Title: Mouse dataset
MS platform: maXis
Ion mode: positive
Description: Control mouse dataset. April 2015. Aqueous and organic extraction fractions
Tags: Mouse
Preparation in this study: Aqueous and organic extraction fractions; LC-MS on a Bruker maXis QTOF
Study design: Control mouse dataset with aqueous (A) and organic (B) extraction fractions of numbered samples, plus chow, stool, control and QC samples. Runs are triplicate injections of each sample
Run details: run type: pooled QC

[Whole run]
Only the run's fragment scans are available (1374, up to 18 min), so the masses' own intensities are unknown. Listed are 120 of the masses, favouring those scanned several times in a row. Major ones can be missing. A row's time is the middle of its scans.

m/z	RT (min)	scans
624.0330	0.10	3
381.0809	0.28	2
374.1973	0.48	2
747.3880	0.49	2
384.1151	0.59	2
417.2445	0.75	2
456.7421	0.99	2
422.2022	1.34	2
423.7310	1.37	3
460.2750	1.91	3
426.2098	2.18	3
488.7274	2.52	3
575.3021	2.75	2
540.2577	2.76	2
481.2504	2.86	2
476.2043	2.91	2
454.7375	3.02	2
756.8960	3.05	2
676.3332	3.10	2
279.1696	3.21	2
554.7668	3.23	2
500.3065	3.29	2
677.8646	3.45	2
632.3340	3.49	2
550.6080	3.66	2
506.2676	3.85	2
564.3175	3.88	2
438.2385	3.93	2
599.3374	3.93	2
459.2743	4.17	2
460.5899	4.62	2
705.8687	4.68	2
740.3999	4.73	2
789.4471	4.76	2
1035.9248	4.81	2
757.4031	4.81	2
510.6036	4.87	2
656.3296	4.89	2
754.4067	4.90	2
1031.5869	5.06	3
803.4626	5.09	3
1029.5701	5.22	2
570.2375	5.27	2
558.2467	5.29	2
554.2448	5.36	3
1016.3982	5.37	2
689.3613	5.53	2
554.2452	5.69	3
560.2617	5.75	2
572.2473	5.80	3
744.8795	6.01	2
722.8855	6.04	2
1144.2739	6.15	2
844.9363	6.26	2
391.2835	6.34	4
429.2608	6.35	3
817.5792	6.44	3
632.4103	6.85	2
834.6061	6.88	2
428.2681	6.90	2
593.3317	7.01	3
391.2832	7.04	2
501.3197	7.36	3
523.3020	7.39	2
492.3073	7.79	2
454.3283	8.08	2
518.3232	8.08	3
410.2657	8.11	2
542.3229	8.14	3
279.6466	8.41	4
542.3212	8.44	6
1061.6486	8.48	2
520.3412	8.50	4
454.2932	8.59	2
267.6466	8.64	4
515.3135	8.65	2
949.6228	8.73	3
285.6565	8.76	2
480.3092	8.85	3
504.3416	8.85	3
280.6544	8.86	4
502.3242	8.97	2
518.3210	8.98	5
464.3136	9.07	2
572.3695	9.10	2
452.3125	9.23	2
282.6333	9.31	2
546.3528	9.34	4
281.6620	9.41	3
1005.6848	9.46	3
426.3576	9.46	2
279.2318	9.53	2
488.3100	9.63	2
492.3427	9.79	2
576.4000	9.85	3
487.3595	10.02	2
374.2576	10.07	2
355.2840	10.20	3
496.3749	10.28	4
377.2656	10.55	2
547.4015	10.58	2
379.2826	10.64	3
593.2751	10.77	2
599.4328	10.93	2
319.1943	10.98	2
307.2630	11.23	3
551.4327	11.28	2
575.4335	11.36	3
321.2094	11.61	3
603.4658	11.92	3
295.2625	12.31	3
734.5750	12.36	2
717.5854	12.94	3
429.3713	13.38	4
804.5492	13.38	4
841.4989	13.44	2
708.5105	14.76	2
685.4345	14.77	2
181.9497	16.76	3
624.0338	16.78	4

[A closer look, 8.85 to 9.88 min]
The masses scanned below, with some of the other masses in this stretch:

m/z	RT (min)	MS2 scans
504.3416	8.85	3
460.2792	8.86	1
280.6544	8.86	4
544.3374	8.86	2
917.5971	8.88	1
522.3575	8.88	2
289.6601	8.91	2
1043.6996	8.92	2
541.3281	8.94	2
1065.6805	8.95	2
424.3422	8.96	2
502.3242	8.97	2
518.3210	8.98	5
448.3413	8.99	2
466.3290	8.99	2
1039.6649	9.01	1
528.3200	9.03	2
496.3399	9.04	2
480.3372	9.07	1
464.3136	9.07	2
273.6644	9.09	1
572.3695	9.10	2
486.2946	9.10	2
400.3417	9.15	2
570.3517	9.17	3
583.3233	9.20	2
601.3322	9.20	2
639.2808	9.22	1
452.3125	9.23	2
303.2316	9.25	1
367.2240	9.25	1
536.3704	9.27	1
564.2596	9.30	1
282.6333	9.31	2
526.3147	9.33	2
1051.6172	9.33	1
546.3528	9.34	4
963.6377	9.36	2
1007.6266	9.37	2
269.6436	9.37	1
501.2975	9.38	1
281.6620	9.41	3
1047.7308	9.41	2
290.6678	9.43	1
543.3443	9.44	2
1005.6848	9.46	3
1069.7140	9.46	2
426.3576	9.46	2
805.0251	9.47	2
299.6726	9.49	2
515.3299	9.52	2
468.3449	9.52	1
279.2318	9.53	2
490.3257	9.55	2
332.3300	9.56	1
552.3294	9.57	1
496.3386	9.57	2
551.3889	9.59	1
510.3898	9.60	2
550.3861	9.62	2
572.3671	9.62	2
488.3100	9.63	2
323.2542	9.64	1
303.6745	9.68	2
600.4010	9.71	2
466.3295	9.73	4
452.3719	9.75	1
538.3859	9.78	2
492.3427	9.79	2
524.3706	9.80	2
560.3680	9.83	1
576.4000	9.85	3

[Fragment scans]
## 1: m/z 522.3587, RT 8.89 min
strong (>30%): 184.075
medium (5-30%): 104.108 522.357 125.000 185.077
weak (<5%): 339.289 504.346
[M+H]+ of LPC 18:1, C26H52NO7P; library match, given at the level the spectrum supports. (lysophosphatidylcholine).
Annotated peaks: m/z 104.108 C5H14NO+; m/z 125.000 C2H6O4P+; m/z 184.075 C12H10NO+; m/z 339.289 C21H39O3+; m/z 504.346 C26H51NO6P+ (H2O lost); m/z 522.357 precursor

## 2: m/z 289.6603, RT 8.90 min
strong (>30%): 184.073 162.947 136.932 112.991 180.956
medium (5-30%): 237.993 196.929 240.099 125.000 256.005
Formula: undetermined. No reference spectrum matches.

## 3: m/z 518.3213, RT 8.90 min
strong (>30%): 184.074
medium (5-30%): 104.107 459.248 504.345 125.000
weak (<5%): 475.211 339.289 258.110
Ion formula C24H50NNaO7P+; adduct and structure open. (p = 1.00). Class: Glycerophospholipids.
Annotated peaks: m/z 104.107 C5H14NO+; m/z 459.248 C21H41NaO7P+ (C3H9N lost)

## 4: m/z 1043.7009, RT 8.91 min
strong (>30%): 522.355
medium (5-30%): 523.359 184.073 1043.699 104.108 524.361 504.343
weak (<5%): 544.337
Comes out with scan 1, and the two masses fit one molecule, C26H52NO7P, as [M+H]+ there and [2M+H]+ here. The ion is then C52H105N2O14P2+.

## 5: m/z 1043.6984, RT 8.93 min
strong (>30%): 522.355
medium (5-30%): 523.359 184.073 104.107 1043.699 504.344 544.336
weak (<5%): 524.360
Elutes with scan 1, and the two masses fit one molecule, C26H52NO7P, as [M+H]+ there and [2M+H]+ here. The ion is then C52H105N2O14P2+.

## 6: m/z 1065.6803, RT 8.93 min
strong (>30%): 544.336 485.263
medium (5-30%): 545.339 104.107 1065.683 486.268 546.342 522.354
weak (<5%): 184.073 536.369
Ion formula C52H104N2NaO14P2+; adduct and structure open. Much of the strong signal is not assigned to this ion.

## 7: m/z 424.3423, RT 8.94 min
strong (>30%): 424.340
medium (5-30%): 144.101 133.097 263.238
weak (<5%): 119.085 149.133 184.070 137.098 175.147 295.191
Tentative composition C25H46NO4+. (p = 0.52).
Annotated peaks: m/z 119.085 C9H11+; m/z 144.101 C7H14NO2+; m/z 149.133 C11H17+; m/z 175.147 C13H19+; m/z 263.238 C18H31O+; m/z 295.191 C17H27O4+; m/z 424.340 precursor

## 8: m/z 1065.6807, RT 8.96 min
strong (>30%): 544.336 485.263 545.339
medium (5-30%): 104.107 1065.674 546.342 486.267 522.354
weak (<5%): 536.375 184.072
Ion formula C52H104N2NaO14P2+; adduct and structure open. Much of the strong signal is not assigned to this ion.

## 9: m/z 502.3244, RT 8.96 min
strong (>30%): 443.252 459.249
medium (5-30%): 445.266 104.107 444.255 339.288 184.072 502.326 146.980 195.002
A weak lead: LPC O-16:1, C24H50NO6P, [M+Na]+. This scan alone may not settle the call. (p = 0.55).
Annotated peaks: m/z 104.107 C5H14NO+; m/z 195.002 C3H9NaO6P+; m/z 443.252 C21H41NaO6P+ (C3H9N lost); m/z 445.266 C21H43NaO6P+ (C3H7N lost); m/z 502.326 precursor

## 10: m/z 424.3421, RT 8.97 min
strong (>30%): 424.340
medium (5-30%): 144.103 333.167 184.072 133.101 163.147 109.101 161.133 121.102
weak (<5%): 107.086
By mass alone: 161.133 C12H17+, 133.101 C10H13+, 121.102 C9H13+, 109.101 C8H13+, 107.086 C8H11+. Formula: undetermined. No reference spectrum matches.

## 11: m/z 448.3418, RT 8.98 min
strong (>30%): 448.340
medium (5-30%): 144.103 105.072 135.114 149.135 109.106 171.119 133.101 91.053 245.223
Ion formula C27H46NO4+; adduct and structure open.

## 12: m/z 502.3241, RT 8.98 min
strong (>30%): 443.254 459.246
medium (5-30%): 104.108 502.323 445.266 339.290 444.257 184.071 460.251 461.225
A weak lead: LPC O-16:1, C24H50NO6P, [M+Na]+. (p = 0.61).
Annotated peaks: m/z 104.108 C5H14NO+; m/z 443.254 C21H41NaO6P+ (C3H9N lost); m/z 445.266 C21H43NaO6P+ (C3H7N lost); m/z 502.323 precursor

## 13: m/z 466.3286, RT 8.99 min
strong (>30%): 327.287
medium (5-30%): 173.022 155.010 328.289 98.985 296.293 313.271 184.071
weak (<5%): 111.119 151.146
Likely formula C23H48NO6P ([M+H]+, ion C23H49NO6P+). (p = 0.95). Class: Glycerophospholipids.
Annotated peaks: m/z 98.985 H4O4P+; m/z 155.010 C3H8O5P+; m/z 173.022 C3H10O6P+; m/z 296.293 C19H38NO+; m/z 327.287 C20H39O3+

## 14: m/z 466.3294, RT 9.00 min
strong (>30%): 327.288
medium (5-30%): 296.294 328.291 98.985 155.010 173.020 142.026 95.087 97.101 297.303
Likely formula C23H48NO6P ([M+H]+, ion C23H49NO6P+). (p = 0.95). Class: Glycerophospholipids.
Annotated peaks: m/z 95.087 C7H11+; m/z 97.101 C7H13+; m/z 98.985 H4O4P+; m/z 142.026 C2H9NO4P+; m/z 155.010 C3H8O5P+; m/z 173.020 C3H10O6P+; m/z 296.294 C19H38NO+; m/z 327.288 C20H39O3+

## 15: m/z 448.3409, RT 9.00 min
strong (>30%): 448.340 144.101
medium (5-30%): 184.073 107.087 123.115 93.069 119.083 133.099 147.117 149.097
By mass alone: 147.117 C11H15+. Formula: undetermined. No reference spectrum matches.

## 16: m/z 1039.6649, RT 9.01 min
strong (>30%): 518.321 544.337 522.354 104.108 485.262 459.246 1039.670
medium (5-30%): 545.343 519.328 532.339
By mass alone: 104.108 C5H14NO+. Formula: undetermined. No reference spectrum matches.

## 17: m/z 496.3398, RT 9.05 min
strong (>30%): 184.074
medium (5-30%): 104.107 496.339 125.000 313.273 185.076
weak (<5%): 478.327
[M+H]+ of LPC 16:0, C24H50NO7P (rule-based lipid annotation).
Annotated peaks: m/z 104.107 C5H14NO+; m/z 125.000 C2H6O4P+; m/z 184.074 C5H15NO4P+; m/z 313.273 C19H37O3+; m/z 478.327 C24H49NO6P+ (H2O lost); m/z 496.339 precursor

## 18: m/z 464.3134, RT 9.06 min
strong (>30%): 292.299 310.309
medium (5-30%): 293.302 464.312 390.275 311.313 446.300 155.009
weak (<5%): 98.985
Lipid LPE O-18:2 (C23H46NO6P, [M+H]+), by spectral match. Double-bond position and branching are not determined. Class: ether lysophosphatidylethanolamine.
Annotated peaks: m/z 155.009 C3H8O5P+; m/z 292.299 C20H38N+; m/z 310.309 C20H40NO+; m/z 390.275 C20H41NO4P+ (C3H6O2 lost); m/z 446.300 C23H45NO5P+ (H2O lost); m/z 464.312 precursor

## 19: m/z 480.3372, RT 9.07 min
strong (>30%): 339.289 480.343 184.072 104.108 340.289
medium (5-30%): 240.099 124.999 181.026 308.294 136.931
By mass alone: 104.108 C5H14NO+. Formula: undetermined. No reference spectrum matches.

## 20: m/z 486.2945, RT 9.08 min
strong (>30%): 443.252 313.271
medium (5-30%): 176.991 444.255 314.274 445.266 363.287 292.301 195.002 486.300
Comes out with scan 18, and the two masses fit one molecule, C23H46NO6P, as [M+H]+ there and [M+Na]+ here. Probably LPE O-18:2, C23H46NO6P, as [M+Na]+. (p = 0.76).
Annotated peaks: m/z 176.991 C3H7NaO5P+; m/z 195.002 C3H9NaO6P+; m/z 292.301 C20H38N+; m/z 313.271 C19H37O3+; m/z 363.287 C21H40NaO3+; m/z 443.252 C21H41NaO6P+ (C2H5N lost); m/z 445.266 C21H43NaO6P+ (C2H3N lost); m/z 486.300 precursor

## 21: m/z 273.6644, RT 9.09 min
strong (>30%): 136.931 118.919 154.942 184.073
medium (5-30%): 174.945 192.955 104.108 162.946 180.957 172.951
Reads as inorganic or metal-containing ion. (p = 0.80)

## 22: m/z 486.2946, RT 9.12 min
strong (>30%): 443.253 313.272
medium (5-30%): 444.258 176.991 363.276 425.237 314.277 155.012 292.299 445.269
Comes out with scan 18, and together they fit one molecule, C23H46NO6P, as [M+H]+ there and [M+Na]+ here. So this ion is probably C23H46NNaO6P+.
Annotated peaks: m/z 176.991 C3H7NaO5P+; m/z 313.272 C19H37O3+; m/z 443.253 C21H41NaO6P+ (C2H5N lost)

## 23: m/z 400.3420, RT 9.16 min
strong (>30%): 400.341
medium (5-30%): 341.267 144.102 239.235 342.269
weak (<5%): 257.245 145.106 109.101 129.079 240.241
Ion formula C23H46NO4+; adduct and structure open. (p = 0.98). Class: Fatty Acyls. This scan alone may not settle the call.
Annotated peaks: m/z 109.101 C8H13+; m/z 144.102 C7H14NO2+; m/z 341.267 C20H37O4+ (C3H9N lost); m/z 400.341 precursor

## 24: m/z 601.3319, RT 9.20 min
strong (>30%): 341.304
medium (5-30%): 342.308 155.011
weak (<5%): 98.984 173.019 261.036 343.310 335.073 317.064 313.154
Probably LPI 18:0, C27H53O12P, as [M+H]+. (p = 0.78).
Annotated peaks: m/z 98.984 H4O4P+; m/z 155.011 C3H8O5P+; m/z 261.036 C6H14O9P+; m/z 341.304 C21H41O3+

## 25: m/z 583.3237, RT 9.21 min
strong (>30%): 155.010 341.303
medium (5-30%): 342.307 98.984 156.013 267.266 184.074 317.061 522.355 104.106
Elutes with scan 24, and the two masses fit one molecule, C27H53O12P, as [M+H]+ there and [M+H-H2O]+ here. Probably LPI 18:0, C27H53O12P, as [M+H-H2O]+. (p = 0.73).
Annotated peaks: m/z 98.984 H4O4P+; m/z 155.010 C3H8O5P+; m/z 267.266 C18H35O+; m/z 341.303 C21H41O3+

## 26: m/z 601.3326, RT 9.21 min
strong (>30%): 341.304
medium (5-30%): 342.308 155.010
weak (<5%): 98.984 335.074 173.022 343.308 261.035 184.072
Probably LPI 18:0, C27H53O12P, as [M+H]+. (p = 0.78).
Annotated peaks: m/z 98.984 H4O4P+; m/z 155.010 C3H8O5P+; m/z 335.074 C9H20O11P+; m/z 341.304 C21H41O3+

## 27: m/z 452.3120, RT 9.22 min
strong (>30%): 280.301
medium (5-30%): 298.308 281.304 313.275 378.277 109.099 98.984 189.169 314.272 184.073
Tentative composition C22H47NO6P+. (p = 0.80).
Annotated peaks: m/z 98.984 H4O4P+; m/z 184.073 C5H15NO4P+; m/z 280.301 C19H38N+; m/z 298.308 C19H40NO+; m/z 313.275 C19H37O3+; m/z 378.277 C19H41NO4P+ (C3H6O2 lost)

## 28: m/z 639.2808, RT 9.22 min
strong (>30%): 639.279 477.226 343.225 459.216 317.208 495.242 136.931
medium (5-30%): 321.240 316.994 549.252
Losses from the precursor: C6H10O5 to 477.226, C6H12O6 to 459.216. Formula: undetermined. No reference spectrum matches.

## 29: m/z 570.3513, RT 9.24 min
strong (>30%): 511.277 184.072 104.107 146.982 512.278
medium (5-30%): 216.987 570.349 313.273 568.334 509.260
Likely formula C28H54NO7P ([M+Na]+, ion C28H54NNaO7P+). (p = 0.76). Class: Glycerophospholipids.
Annotated peaks: m/z 104.107 C5H14NO+; m/z 146.982 C2H5NaO4P+; m/z 216.987 C5H7NaO6P+; m/z 313.273 C19H37O3+; m/z 511.277 C25H45NaO7P+ (C3H9N lost); m/z 570.349 precursor

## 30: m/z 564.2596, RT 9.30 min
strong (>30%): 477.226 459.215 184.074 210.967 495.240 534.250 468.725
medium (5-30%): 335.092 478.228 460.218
Losses from the precursor: CH2O to 534.250. Formula: undetermined. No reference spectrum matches.

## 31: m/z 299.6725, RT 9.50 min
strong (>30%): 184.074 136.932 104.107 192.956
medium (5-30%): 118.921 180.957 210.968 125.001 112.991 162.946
Reads as inorganic or metal-containing ion. (p = 0.80)

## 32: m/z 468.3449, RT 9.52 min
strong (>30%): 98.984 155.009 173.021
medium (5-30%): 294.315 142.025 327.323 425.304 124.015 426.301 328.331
Probably LPE O-18:0, C23H50NO6P, as [M+H]+. (p = 0.85).
Annotated peaks: m/z 98.984 H4O4P+; m/z 124.015 C2H7NO3P+; m/z 142.025 C2H9NO4P+; m/z 173.021 C3H10O6P+; m/z 294.315 C20H40N+; m/z 327.323 C21H43O2+; m/z 425.304 C21H46O6P+ (C2H5N lost); m/z 426.301 C20H45NO6P+ (C3H6 lost)

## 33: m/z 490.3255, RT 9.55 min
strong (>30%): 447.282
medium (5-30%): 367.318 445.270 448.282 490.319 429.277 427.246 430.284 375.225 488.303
Elutes with scan 32, and together they fit one molecule, C23H50NO6P, as [M+H]+ there and [M+Na]+ here. A weak lead: LPE O-18:0, C23H50NO6P, [M+Na]+. (p = 0.59).
Annotated peaks: m/z 367.318 C21H44NaO3+; m/z 375.225 C17H37NaO5P+; m/z 429.277 C21H43NaO5P+ (C2H7NO lost); m/z 445.270 C21H43NaO6P+ (C2H7N lost); m/z 447.282 C21H45NaO6P+ (C2H5N lost); m/z 448.282 C20H44NNaO6P+ (C3H6 lost)

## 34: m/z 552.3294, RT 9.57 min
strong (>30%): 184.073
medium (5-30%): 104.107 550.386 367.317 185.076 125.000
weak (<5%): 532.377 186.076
Tentative composition C26H51NO9P+. This scan alone may not settle the call. (p = 0.76).
Annotated peaks: m/z 104.107 C5H14NO+; m/z 125.000 C2H6O4P+; m/z 184.073 C5H15NO4P+

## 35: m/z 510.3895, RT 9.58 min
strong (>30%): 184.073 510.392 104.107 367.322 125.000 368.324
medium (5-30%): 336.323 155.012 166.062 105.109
Probably LPC O-18:0, C26H56NO6P, as [M+H]+. (p = 0.78).
Annotated peaks: m/z 104.107 C5H14NO+; m/z 125.000 C2H6O4P+; m/z 166.062 C5H13NO3P+; m/z 184.073 C5H15NO4P+; m/z 367.322 C23H43O3+; m/z 510.392 precursor

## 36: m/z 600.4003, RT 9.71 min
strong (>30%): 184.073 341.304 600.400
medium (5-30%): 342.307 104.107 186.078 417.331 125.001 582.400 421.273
Likely formula C32H58NO7P ([M+H]+, ion C32H59NO7P+). (p = 0.81).
Annotated peaks: m/z 104.107 C5H14NO+; m/z 125.001 C2H6O4P+; m/z 184.073 C5H15NO4P+; m/z 341.304 C21H41O3+; m/z 421.273 C21H42O6P+

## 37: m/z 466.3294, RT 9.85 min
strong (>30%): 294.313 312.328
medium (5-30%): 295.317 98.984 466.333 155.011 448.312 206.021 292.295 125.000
Ion formula C23H49NO6P+; adduct and structure open. This scan alone may not settle the call.

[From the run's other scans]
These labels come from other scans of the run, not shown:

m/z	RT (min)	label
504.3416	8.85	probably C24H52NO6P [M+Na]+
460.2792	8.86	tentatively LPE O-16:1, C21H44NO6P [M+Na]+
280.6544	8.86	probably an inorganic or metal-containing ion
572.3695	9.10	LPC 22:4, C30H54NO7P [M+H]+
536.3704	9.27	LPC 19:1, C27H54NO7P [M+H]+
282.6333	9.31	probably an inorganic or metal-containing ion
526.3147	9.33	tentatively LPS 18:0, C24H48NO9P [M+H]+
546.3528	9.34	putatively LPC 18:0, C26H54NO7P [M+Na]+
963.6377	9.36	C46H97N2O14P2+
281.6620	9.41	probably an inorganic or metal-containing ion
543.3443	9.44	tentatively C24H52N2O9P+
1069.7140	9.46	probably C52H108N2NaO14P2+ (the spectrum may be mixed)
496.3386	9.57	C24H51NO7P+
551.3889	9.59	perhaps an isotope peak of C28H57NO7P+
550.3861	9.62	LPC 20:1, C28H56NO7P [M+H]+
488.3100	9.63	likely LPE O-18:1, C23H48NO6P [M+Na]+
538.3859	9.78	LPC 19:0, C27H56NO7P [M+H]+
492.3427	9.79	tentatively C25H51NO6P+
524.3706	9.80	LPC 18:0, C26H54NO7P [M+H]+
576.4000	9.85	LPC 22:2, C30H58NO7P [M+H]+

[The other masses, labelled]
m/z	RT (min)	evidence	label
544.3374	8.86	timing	probably [M+Na]+ of the molecule that gives 522.3575 (putatively LPC 18:1)
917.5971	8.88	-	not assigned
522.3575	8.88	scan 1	putatively LPC 18:1, C26H52NO7P [M+H]+
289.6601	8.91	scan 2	not assigned
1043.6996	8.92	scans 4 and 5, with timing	probably [2M+H]+ of the molecule that gives 522.3575 (putatively LPC 18:1)
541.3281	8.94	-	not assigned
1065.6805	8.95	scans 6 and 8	probably C52H104N2NaO14P2+ (the spectrum may be mixed)
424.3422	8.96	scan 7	tentatively C25H46NO4+
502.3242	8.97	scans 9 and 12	tentatively LPC O-16:1, C24H50NO6P [M+Na]+
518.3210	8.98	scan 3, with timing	probably [M+Na]+ of the molecule that gives 496.3399 (LPC 16:0)
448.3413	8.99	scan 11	probably C27H46NO4+
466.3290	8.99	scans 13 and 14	probably C23H48NO6P [M+H]+
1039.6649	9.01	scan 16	not assigned
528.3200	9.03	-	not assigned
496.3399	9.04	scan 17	LPC 16:0, C24H50NO7P [M+H]+
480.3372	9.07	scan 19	not assigned
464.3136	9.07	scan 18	putatively LPE O-18:2, C23H46NO6P [M+H]+
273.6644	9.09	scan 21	probably an inorganic or metal-containing ion
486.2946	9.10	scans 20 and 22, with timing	probably [M+Na]+ of the molecule that gives 464.3136 (putatively LPE O-18:2)
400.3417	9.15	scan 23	probably C23H46NO4+
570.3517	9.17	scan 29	probably C28H54NO7P [M+Na]+
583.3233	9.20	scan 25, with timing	probably [M+H-H2O]+ of the molecule that gives 601.3322 (likely LPI 18:0)
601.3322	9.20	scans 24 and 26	likely LPI 18:0, C27H53O12P [M+H]+
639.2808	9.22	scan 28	not assigned
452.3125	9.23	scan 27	tentatively C22H47NO6P+
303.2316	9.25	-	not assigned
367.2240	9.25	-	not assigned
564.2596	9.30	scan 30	not assigned
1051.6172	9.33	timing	probably [2M+H]+ of the molecule that gives 526.3147 (tentatively LPS 18:0)
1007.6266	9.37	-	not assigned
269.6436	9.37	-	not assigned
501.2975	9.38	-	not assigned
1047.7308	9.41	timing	probably [2M+H]+ of the molecule that gives 546.3528 (putatively LPC 18:0)
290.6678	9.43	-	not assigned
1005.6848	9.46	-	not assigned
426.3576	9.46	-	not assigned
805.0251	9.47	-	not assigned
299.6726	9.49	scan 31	probably an inorganic or metal-containing ion
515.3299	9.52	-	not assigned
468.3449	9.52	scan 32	likely LPE O-18:0, C23H50NO6P [M+H]+
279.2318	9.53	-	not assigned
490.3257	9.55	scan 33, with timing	probably [M+Na]+ of the molecule that gives 468.3449 (likely LPE O-18:0)
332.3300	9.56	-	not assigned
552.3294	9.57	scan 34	tentatively C26H51NO9P+
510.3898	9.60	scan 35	likely LPC O-18:0, C26H56NO6P [M+H]+
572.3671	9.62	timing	probably [M+Na]+ of the molecule that gives 550.3861 (LPC 20:1)
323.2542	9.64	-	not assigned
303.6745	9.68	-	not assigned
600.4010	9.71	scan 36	probably C32H58NO7P [M+H]+
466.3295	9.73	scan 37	probably C23H49NO6P+
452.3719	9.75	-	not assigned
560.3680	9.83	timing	probably [M+Na]+ of the molecule that gives 538.3859 (LPC 19:0)

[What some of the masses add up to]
- At 8.88 min, 3 masses probably come from one molecule, putatively LPC 18:1 (C26H52NO7P): 522.3575 [M+H]+, 544.3374 [M+Na]+ and 1043.6996 [2M+H]+.
- At 9.04 min, 2 masses probably come from one molecule, LPC 16:0 (C24H50NO7P): 496.3399 [M+H]+ and 518.3210 [M+Na]+.
- At 9.07 min, 2 masses probably come from one molecule, putatively LPE O-18:2 (C23H46NO6P): 464.3136 [M+H]+ and 486.2946 [M+Na]+.
- At 9.20 min, 2 masses probably come from one molecule, likely LPI 18:0 (C27H53O12P): 601.3322 [M+H]+ and 583.3233 [M+H-H2O]+.
- At 9.33 min, 2 masses probably come from one molecule, tentatively LPS 18:0 (C24H48NO9P): 526.3147 [M+H]+ and 1051.6172 [2M+H]+.
- At 9.34 min, 2 masses probably come from one molecule, putatively LPC 18:0 (C26H54NO7P): 546.3528 [M+Na]+ and 1047.7308 [2M+H]+.
- At 9.52 min, 2 masses probably come from one molecule, likely LPE O-18:0 (C23H50NO6P): 468.3449 [M+H]+ and 490.3257 [M+Na]+.
- At 9.62 min, 2 masses probably come from one molecule, LPC 20:1 (C28H56NO7P): 550.3861 [M+H]+ and 572.3671 [M+Na]+.
- At 9.78 min, 2 masses probably come from one molecule, LPC 19:0 (C27H56NO7P): 538.3859 [M+H]+ and 560.3680 [M+Na]+.